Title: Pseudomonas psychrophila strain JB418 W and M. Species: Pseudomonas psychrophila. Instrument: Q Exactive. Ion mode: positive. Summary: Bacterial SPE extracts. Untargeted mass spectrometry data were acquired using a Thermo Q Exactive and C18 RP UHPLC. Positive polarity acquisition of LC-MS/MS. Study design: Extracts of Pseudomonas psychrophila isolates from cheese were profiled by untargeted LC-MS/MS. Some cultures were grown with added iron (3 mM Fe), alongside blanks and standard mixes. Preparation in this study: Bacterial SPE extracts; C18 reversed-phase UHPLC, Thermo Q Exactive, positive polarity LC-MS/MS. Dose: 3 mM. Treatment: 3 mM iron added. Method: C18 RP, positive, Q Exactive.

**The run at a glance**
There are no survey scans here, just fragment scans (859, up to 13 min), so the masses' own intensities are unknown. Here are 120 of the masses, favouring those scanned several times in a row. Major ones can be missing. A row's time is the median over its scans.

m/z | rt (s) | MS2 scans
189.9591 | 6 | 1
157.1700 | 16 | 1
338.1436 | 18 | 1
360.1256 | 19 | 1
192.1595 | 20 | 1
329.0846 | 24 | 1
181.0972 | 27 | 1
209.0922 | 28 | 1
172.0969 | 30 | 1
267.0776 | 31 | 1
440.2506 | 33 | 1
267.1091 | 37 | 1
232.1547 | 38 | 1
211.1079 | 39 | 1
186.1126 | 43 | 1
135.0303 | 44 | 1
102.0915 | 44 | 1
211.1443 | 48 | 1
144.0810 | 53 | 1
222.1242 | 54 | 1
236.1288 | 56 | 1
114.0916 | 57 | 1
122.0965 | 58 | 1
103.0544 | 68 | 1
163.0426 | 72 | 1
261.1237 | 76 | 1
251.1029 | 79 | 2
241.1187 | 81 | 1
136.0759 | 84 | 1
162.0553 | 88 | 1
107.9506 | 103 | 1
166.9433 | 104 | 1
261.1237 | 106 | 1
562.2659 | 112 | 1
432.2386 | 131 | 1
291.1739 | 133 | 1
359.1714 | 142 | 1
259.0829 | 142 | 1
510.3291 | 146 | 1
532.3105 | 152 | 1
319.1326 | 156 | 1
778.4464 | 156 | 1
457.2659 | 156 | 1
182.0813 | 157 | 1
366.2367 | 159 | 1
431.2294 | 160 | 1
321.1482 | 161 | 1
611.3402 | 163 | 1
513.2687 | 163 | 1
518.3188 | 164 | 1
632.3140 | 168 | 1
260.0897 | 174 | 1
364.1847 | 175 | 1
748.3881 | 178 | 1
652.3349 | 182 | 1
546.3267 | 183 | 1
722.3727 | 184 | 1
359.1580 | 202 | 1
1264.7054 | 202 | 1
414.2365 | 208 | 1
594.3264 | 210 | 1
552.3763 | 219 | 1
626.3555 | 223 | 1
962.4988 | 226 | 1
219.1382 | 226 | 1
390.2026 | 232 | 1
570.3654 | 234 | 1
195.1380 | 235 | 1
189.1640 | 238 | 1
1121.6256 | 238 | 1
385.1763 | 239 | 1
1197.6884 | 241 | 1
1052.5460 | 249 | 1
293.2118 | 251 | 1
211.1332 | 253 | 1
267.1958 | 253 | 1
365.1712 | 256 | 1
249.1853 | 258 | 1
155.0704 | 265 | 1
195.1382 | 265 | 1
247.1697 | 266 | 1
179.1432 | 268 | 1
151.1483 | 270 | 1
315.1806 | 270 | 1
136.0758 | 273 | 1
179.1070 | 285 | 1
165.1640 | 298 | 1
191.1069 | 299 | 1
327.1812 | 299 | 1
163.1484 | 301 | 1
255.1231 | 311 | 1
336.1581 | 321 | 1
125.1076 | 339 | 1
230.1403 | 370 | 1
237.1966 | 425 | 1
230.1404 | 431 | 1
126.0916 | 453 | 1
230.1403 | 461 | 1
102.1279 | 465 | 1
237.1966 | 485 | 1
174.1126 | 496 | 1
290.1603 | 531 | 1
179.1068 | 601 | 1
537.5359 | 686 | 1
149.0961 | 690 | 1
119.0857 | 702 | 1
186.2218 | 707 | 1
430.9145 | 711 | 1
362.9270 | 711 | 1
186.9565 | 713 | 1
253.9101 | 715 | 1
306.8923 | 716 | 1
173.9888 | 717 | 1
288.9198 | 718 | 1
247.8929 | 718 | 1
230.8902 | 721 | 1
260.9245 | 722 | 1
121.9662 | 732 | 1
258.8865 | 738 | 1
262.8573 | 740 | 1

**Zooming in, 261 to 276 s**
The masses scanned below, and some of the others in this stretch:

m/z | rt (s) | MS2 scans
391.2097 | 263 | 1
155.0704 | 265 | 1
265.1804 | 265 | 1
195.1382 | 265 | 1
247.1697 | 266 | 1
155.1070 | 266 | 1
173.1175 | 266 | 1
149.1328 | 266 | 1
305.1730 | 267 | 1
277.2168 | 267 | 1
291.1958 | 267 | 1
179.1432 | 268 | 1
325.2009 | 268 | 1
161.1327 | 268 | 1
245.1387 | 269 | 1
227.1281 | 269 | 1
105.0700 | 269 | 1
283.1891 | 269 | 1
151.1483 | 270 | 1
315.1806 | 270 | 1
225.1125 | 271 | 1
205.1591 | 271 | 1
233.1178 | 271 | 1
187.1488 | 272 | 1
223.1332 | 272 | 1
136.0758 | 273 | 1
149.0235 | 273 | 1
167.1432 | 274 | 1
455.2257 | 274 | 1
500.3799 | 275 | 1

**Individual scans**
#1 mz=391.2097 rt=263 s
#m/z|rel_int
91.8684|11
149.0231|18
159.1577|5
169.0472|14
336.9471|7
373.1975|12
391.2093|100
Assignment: C20H32NaO6+; most likely C20H32O6 as [M+Na]+. No structure assigned.

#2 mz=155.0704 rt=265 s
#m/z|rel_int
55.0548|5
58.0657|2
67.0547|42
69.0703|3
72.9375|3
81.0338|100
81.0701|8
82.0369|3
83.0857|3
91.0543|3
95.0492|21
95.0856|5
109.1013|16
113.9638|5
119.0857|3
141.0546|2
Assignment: The ion is C8H11O3+.
Candidates for C8H10O3 [M+H]+, with the chance of each:
- methyl 3-(furan-2-yl)propanoate, COC(=O)CCc1ccco1, p=16%
- not listed, p=84%
Peak formulas, by exact mass:
- 95.0492: C6H7O+ (loss of C2H4O2)
- 81.0701: C6H9+ (loss of C2H2O3)
- 81.0338: C5H5O+ (loss of C3H6O2)
- 67.0547: C5H7+ (loss of C3H4O3)
- 55.0548: C4H7+ (loss of C4H4O3)

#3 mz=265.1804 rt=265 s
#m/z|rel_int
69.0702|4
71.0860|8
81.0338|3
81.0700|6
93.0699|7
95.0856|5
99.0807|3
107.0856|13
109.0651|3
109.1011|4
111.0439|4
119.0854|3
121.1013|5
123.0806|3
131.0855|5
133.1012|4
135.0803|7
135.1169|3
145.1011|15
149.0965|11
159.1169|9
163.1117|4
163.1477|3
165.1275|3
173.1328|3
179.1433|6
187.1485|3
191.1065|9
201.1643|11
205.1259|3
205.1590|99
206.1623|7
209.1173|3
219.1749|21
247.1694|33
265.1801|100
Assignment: The ion is C16H25O3+.
Peak formulas, by exact mass:
- 265.1801: precursor
- 247.1694: C16H23O2+ (loss of H2O)
- 219.1749: C15H23O+ (loss of CH2O2)
- 205.1590: C14H21O+ (loss of C2H4O2)
- 201.1643: C15H21+ (loss of CH2O2 + H2O)
- 191.1065: C12H15O2+ (loss of C4H10O)
- 179.1433: C12H19O+ (loss of C4H6O2)
- 163.1117: C11H15O+ (loss of C5H10O2)
- 159.1169: C12H15+ (loss of C4H10O3)
- 149.0965: C10H13O+ (loss of C6H12O2)
- 145.1011: C11H13+ (loss of C5H12O3)
- 135.0803: C9H11O+ (loss of C7H14O2)
- 133.1012: C10H13+ (loss of C6H12O3)
- 131.0855: C10H11+ (loss of C6H14O3)
- 121.1013: C9H13+ (loss of C7H12O3)
- 109.1011: C8H13+ (loss of C8H12O3)
- 107.0856: C8H11+ (loss of C8H14O3)
- 95.0856: C7H11+ (loss of C9H14O3)
- 93.0699: C7H9+ (loss of C9H16O3)
- 81.0700: C6H9+ (loss of C10H16O3)
- 71.0860: C5H11+ (loss of C11H14O3)

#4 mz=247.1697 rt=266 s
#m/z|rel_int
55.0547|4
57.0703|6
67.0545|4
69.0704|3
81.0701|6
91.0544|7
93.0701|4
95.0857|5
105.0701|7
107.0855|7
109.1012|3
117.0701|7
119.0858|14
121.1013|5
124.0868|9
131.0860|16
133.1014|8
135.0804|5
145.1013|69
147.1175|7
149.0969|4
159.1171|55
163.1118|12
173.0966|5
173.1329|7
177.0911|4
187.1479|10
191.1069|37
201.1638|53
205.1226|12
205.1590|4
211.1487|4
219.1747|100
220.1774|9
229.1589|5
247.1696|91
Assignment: The ion is C16H23O2+.
Peak formulas, by exact mass:
- 247.1696: precursor
- 229.1589: C16H21O+ (loss of H2O)
- 219.1747: C15H23O+ (loss of CO)
- 205.1226: C13H17O2+ (loss of C3H6)
- 201.1638: C15H21+ (loss of CH2O2)
- 191.1069: C12H15O2+ (loss of C4H8)
- 187.1479: C14H19+ (loss of C2H4O2)
- 173.1329: C13H17+ (loss of C3H6O2)
- 173.0966: C12H13O+ (loss of C4H10O)
- 163.1118: C11H15O+ (loss of C5H8O)
- 159.1171: C12H15+ (loss of C4H8O2)
- 147.1175: C11H15+ (loss of C5H8O2)
- 145.1013: C11H13+ (loss of C5H10O2)
- 135.0804: C9H11O+ (loss of C7H12O)
- 133.1014: C10H13+ (loss of C6H10O2)
- 131.0860: C10H11+ (loss of C6H12O2)
- 121.1013: C9H13+ (loss of C7H10O2)
- 119.0858: C9H11+ (loss of C7H12O2)
- 117.0701: C9H9+ (loss of C7H14O2)
- 107.0855: C8H11+ (loss of C8H12O2)
- 105.0701: C8H9+ (loss of C8H14O2)
- 95.0857: C7H11+ (loss of C9H12O2)
- 93.0701: C7H9+ (loss of C9H14O2)
- 91.0544: C7H7+ (loss of C9H16O2)
- 81.0701: C6H9+ (loss of C10H14O2)
- 57.0703: C4H9+ (loss of C12H14O2)

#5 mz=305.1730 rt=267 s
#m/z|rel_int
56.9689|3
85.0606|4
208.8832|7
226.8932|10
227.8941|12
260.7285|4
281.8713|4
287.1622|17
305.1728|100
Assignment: The ion is C16H26NaO4+. This ion alone may not settle the call.

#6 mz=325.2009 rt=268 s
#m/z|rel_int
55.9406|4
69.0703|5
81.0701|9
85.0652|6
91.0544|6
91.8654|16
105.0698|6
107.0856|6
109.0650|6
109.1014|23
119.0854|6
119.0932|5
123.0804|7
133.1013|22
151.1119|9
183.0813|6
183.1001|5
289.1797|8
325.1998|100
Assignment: Ion formula probably C18H29O5+. The call may need more than this one scan.
Peak formulas, by exact mass:
- 325.1998: precursor
- 289.1797: C18H25O3+ (loss of 2 H2O)
- 151.1119: C10H15O+ (loss of C8H14O4)
- 133.1013: C10H13+ (loss of C8H16O5)
- 123.0804: C8H11O+
- 119.0854: C9H11+
- 109.1014: C8H13+
- 109.0650: C7H9O+
- 107.0856: C8H11+
- 105.0698: C8H9+
- 91.0544: C7H7+
- 85.0652: C5H9O+
- 81.0701: C6H9+
- 69.0703: C5H9+

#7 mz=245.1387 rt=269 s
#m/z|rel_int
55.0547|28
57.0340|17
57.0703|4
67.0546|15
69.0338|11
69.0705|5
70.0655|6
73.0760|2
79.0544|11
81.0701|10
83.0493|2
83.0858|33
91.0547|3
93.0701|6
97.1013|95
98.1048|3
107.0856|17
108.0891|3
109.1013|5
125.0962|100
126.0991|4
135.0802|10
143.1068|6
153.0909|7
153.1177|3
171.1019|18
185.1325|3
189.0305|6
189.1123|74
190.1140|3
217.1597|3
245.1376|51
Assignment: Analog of Diethyl 2-methyl-3-oxosuccinate (CCOC(=O)C(=O)C(C)C(=O)OCC); mass difference +42.0470, +C3H6. (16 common, 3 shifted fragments) Likely C12H20O5, observed as [M+H]+. The formula is firmer than the structure.
Peak formulas, by exact mass:
- 245.1376: precursor
- 189.1123: C9H17O4+ (loss of C3H4O)
- 171.1019: C9H15O3+ (loss of C3H6O2)
- 153.0909: C9H13O2+ (loss of C3H8O3)
- 135.0802: C9H11O+
- 125.0962: C8H13O+ (loss of C4H8O4)
- 109.1013: C8H13+ (loss of C4H8O5)
- 107.0856: C8H11+ (loss of C4H10O5)
- 97.1013: C7H13+ (loss of C5H8O5)
- 93.0701: C7H9+ (loss of C5H12O5)
- 83.0858: C6H11+ (loss of C6H10O5)
- 81.0701: C6H9+ (loss of C6H12O5)
- 79.0544: C6H7+ (loss of C6H14O5)
- 69.0705: C5H9+ (loss of C7H12O5)
- 69.0338: C4H5O+ (loss of C8H16O4)
- 67.0546: C5H7+ (loss of C7H14O5)
- 57.0703: C4H9+ (loss of C8H12O5)
- 57.0340: C3H5O+ (loss of C9H16O4)
- 55.0547: C4H7+ (loss of C8H14O5)

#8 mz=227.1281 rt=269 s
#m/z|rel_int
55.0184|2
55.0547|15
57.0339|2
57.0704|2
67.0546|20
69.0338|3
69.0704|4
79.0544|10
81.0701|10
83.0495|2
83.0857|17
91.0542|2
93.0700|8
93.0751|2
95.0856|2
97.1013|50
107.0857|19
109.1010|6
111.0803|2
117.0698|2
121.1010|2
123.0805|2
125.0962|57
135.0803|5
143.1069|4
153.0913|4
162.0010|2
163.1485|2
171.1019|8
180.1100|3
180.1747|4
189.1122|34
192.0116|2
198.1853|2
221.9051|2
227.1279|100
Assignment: Elutes with scan 7, and the two masses fit one molecule, C12H20O5, as [M+H]+ there and [M+H-H2O]+ here. The ion is then C12H19O4+.
Peak formulas, by exact mass:
- 227.1279: precursor
- 189.1122: C9H17O4+ (loss of C3H2)
- 171.1019: C9H15O3+ (loss of C3H4O)
- 153.0913: C9H13O2+ (loss of C3H6O2)
- 143.1069: C8H15O2+ (loss of C4H4O2)
- 135.0803: C9H11O+ (loss of C3H8O3)
- 125.0962: C8H13O+ (loss of C4H6O3)
- 123.0805: C8H11O+ (loss of C4H8O3)
- 109.1010: C8H13+ (loss of C4H6O4)
- 107.0857: C8H11+ (loss of C4H8O4)
- 97.1013: C7H13+ (loss of C5H6O4)
- 95.0856: C7H11+ (loss of C5H8O4)
- 93.0700: C7H9+ (loss of C5H10O4)
- 83.0857: C6H11+ (loss of C6H8O4)
- 81.0701: C6H9+ (loss of C6H10O4)
- 79.0544: C6H7+ (loss of C6H12O4)
- 69.0704: C5H9+ (loss of C7H10O4)
- 69.0338: C4H5O+ (loss of C8H14O3)
- 67.0546: C5H7+ (loss of C7H12O4)
- 55.0547: C4H7+ (loss of C8H12O4)

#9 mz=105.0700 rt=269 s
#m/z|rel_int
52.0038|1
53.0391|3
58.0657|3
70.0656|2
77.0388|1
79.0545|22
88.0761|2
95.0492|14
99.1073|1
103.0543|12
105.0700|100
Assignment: The ion is C8H9+.

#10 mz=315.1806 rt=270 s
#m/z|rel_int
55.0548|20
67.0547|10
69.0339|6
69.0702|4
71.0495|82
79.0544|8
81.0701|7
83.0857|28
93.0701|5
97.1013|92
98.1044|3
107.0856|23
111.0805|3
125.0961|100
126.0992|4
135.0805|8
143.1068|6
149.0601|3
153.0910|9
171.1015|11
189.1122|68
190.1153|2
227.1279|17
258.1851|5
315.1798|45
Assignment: Ion formula probably C16H27O6+.
Peak formulas, by exact mass:
- 315.1798: precursor
- 227.1279: C12H19O4+ (loss of C4H8O2)
- 189.1122: C9H17O4+ (loss of C7H10O2)
- 171.1015: C9H15O3+ (loss of C7H12O3)
- 153.0910: C9H13O2+ (loss of C7H14O4)
- 143.1068: C8H15O2+ (loss of C8H12O4)
- 135.0805: C9H11O+ (loss of C7H16O5)
- 125.0961: C8H13O+ (loss of C8H14O5)
- 107.0856: C8H11+
- 97.1013: C7H13+
- 93.0701: C7H9+
- 83.0857: C6H11+
- 81.0701: C6H9+
- 79.0544: C6H7+
- 71.0495: C4H7O+
- 69.0702: C5H9+
- 69.0339: C4H5O+
- 67.0547: C5H7+
- 55.0548: C4H7+

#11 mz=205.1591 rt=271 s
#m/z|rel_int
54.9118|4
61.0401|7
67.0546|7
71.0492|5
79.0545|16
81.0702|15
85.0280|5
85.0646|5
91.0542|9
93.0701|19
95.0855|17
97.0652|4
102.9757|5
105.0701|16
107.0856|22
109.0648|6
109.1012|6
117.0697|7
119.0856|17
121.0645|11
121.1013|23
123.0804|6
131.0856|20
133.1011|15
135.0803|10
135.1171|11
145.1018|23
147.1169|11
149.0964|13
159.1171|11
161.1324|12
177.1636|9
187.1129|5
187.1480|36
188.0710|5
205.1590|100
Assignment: The ion is C14H21O+.
Peak formulas, by exact mass:
- 205.1590: precursor
- 187.1480: C14H19+ (loss of H2O)
- 177.1636: C13H21+ (loss of CO)
- 161.1324: C12H17+ (loss of C2H4O)
- 159.1171: C12H15+ (loss of C2H6O)
- 149.0964: C10H13O+ (loss of C4H8)
- 147.1169: C11H15+ (loss of C3H6O)
- 145.1018: C11H13+ (loss of C3H8O)
- 135.1171: C10H15+ (loss of C4H6O)
- 135.0803: C9H11O+ (loss of C5H10)
- 133.1011: C10H13+ (loss of C4H8O)
- 131.0856: C10H11+ (loss of C4H10O)
- 123.0804: C8H11O+ (loss of C6H10)
- 121.1013: C9H13+ (loss of C5H8O)
- 121.0645: C8H9O+ (loss of C6H12)
- 119.0856: C9H11+ (loss of C5H10O)
- 117.0697: C9H9+ (loss of C5H12O)
- 109.1012: C8H13+ (loss of C6H8O)
- 109.0648: C7H9O+ (loss of C7H12)
- 107.0856: C8H11+ (loss of C6H10O)
- 105.0701: C8H9+ (loss of C6H12O)
- 97.0652: C6H9O+ (loss of C8H12)
- 95.0855: C7H11+ (loss of C7H10O)
- 93.0701: C7H9+ (loss of C7H12O)
- 91.0542: C7H7+ (loss of C7H14O)
- 85.0646: C5H9O+ (loss of C9H12)
- 81.0702: C6H9+ (loss of C8H12O)
- 79.0545: C6H7+ (loss of C8H14O)
- 71.0492: C4H7O+ (loss of C10H14)
- 67.0546: C5H7+ (loss of C9H14O)

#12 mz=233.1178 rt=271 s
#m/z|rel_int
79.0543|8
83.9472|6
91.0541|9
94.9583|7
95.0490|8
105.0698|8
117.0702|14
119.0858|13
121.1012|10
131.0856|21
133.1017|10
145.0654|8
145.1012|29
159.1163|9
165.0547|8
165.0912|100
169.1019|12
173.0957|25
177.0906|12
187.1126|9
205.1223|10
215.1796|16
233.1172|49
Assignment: The ion is C14H17O3+.
Peak formulas, by exact mass:
- 233.1172: precursor
- 205.1223: C13H17O2+ (loss of CO)
- 187.1126: C13H15O+ (loss of CH2O2)
- 177.0906: C11H13O2+ (loss of C3H4O)
- 173.0957: C12H13O+ (loss of C2H4O2)
- 169.1019: C13H13+ (loss of CH2O2 + H2O)
- 165.0912: C10H13O2+ (loss of C4H4O)
- 165.0547: C9H9O3+ (loss of C5H8)
- 159.1163: C12H15+ (loss of C2H2O3)
- 145.1012: C11H13+ (loss of C3H4O3)
- 145.0654: C10H9O+ (loss of C4H8O2)
- 133.1017: C10H13+ (loss of C4H4O3)
- 131.0856: C10H11+ (loss of C4H6O3)
- 121.1012: C9H13+ (loss of C5H4O3)
- 119.0858: C9H11+ (loss of C5H6O3)
- 117.0702: C9H9+ (loss of C5H8O3)
- 105.0698: C8H9+ (loss of C6H8O3)
- 95.0490: C6H7O+ (loss of C8H10O2)
- 91.0541: C7H7+ (loss of C7H10O3)
- 79.0543: C6H7+ (loss of C8H10O3)

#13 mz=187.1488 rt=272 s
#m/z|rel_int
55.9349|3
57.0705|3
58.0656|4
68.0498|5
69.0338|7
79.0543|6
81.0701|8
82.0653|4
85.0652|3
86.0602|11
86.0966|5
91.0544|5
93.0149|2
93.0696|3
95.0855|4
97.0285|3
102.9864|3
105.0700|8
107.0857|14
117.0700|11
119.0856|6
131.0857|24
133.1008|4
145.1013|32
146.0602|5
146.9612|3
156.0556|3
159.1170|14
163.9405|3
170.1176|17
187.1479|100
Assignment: Losses from the precursor: C2H4 to 159.1170, C3H6 to 145.1013, C4H8 to 131.0857, C5H8 to 119.0856. Fragments with one fitting formula: 159.1170 C12H15+, 145.1013 C11H13+, 131.0857 C10H11+, 119.0856 C9H11+, 117.0700 C9H9+, 107.0857 C8H11+, 105.0700 C8H9+, 95.0855 C7H11+, 93.0696 C7H9+, 91.0544 C7H7+, 81.0701 C6H9+, 79.0543 C6H7+.

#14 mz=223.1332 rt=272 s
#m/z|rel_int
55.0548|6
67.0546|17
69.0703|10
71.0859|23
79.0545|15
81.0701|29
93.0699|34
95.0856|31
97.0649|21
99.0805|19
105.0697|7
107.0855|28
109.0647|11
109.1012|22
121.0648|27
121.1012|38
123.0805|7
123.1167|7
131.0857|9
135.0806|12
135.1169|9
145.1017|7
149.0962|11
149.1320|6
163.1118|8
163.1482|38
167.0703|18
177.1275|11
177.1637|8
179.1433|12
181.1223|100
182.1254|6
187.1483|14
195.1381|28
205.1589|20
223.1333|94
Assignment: The ion is C13H19O3+.
Peak formulas, by exact mass:
- 223.1333: precursor
- 195.1381: C12H19O2+ (loss of CO)
- 181.1223: C11H17O2+ (loss of C2H2O)
- 179.1433: C12H19O+ (loss of CO2)
- 177.1275: C12H17O+ (loss of CH2O2)
- 167.0703: C9H11O3+ (loss of C4H8)
- 163.1118: C11H15O+ (loss of C2H4O2)
- 149.1320: C11H17+ (loss of C2H2O3)
- 149.0962: C10H13O+ (loss of C3H6O2)
- 145.1017: C11H13+ (loss of C2H6O3)
- 135.1169: C10H15+ (loss of C3H4O3)
- 135.0806: C9H11O+ (loss of C4H8O2)
- 131.0857: C10H11+ (loss of C3H8O3)
- 123.1167: C9H15+ (loss of C4H4O3)
- 123.0805: C8H11O+ (loss of C5H8O2)
- 121.1012: C9H13+ (loss of C4H6O3)
- 121.0648: C8H9O+ (loss of C5H10O2)
- 109.1012: C8H13+ (loss of C5H6O3)
- 109.0647: C7H9O+ (loss of C6H10O2)
- 107.0855: C8H11+ (loss of C5H8O3)
- 105.0697: C8H9+ (loss of C5H10O3)
- 99.0805: C6H11O+ (loss of C7H8O2)
- 97.0649: C6H9O+ (loss of C7H10O2)
- 95.0856: C7H11+ (loss of C6H8O3)
- 93.0699: C7H9+ (loss of C6H10O3)
- 81.0701: C6H9+ (loss of C7H10O3)
- 79.0545: C6H7+ (loss of C7H12O3)
- 71.0859: C5H11+ (loss of C8H8O3)
- 69.0703: C5H9+ (loss of C8H10O3)
- 67.0546: C5H7+ (loss of C8H12O3)
- 55.0548: C4H7+ (loss of C9H12O3)

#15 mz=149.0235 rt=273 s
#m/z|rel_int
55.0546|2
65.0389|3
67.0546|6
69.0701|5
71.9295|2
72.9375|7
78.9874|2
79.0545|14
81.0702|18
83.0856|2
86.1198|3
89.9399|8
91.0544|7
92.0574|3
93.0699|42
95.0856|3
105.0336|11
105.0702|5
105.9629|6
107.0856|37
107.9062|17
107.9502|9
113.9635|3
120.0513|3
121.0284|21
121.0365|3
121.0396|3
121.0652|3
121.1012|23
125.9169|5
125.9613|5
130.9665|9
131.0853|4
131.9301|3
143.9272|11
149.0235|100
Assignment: Ion formula probably C8H5O3+. May be an in-source fragment.

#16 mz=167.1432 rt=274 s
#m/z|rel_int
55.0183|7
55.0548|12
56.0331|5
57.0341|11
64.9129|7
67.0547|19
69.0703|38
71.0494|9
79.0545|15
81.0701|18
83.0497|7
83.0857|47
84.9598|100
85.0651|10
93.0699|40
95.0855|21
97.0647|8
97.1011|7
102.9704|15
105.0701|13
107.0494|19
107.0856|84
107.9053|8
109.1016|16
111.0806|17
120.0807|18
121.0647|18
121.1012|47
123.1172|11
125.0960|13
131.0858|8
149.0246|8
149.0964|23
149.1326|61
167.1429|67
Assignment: Losses from the precursor: H2O to 149.1326, C3H6 to 125.0960, C2H6O to 121.1012, C4H8 to 111.0806. Fragments with one fitting formula: 149.1326 C11H17+, 125.0960 C8H13O+, 123.1172 C9H15+, 121.1012 C9H13+, 111.0806 C7H11O+, 109.1016 C8H13+, 107.0856 C8H11+, 97.1011 C7H13+, 97.0647 C6H9O+, 95.0855 C7H11+, 93.0699 C7H9+, 85.0651 C5H9O+, 83.0857 C6H11+, 83.0497 C5H7O+, 81.0701 C6H9+, 79.0545 C6H7+, 71.0494 C4H7O+, 69.0703 C5H9+, 67.0547 C5H7+, 57.0341 C3H5O+, 55.0548 C4H7+, 55.0183 C3H3O+.

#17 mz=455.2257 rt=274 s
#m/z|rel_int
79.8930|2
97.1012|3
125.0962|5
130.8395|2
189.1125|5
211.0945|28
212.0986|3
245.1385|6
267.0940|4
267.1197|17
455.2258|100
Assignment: Ion formula probably C21H36NaO9+.
Peak formulas, by exact mass:
- 455.2258: precursor
- 267.1197: C12H20NaO5+ (loss of C9H16O4)
- 245.1385: C12H21O5+
- 211.0945: C9H16NaO4+
- 189.1125: C9H17O4+
- 125.0962: C8H13O+
- 97.1012: C7H13+

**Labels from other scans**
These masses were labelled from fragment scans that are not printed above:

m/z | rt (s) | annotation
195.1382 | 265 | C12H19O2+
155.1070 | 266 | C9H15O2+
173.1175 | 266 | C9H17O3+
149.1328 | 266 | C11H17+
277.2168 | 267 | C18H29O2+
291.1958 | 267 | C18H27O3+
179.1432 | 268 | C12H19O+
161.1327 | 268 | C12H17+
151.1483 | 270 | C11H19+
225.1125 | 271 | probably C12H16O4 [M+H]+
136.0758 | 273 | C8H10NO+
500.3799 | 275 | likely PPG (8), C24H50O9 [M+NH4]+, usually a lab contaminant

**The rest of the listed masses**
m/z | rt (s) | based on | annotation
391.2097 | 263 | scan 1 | probably C20H32O6 [M+Na]+
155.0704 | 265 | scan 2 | C8H11O3+
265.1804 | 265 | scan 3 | C16H25O3+
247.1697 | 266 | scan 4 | C16H23O2+
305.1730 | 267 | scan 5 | probably C16H26NaO4+
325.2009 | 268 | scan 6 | tentatively C18H29O5+
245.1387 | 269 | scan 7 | probably C12H20O5 [M+H]+
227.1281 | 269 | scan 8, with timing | probably [M+H-H2O]+ of the molecule that gives 245.1387 (C12H20O5)
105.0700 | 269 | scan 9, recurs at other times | probably C8H9+ (perhaps background, or a peak's tail)
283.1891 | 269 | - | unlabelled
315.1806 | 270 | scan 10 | tentatively C16H27O6+
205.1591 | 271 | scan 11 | C14H21O+
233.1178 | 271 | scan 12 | C14H17O3+
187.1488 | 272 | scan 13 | unlabelled
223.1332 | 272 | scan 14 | C13H19O3+
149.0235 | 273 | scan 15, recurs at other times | tentatively C8H5O3+ (perhaps background, or a peak's tail)
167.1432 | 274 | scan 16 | unlabelled
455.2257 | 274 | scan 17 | tentatively C21H36NaO9+

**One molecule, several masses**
- At 269 s, 2 masses probably come from one molecule, C12H20O5: 245.1387 [M+H]+ and 227.1281 [M+H-H2O]+.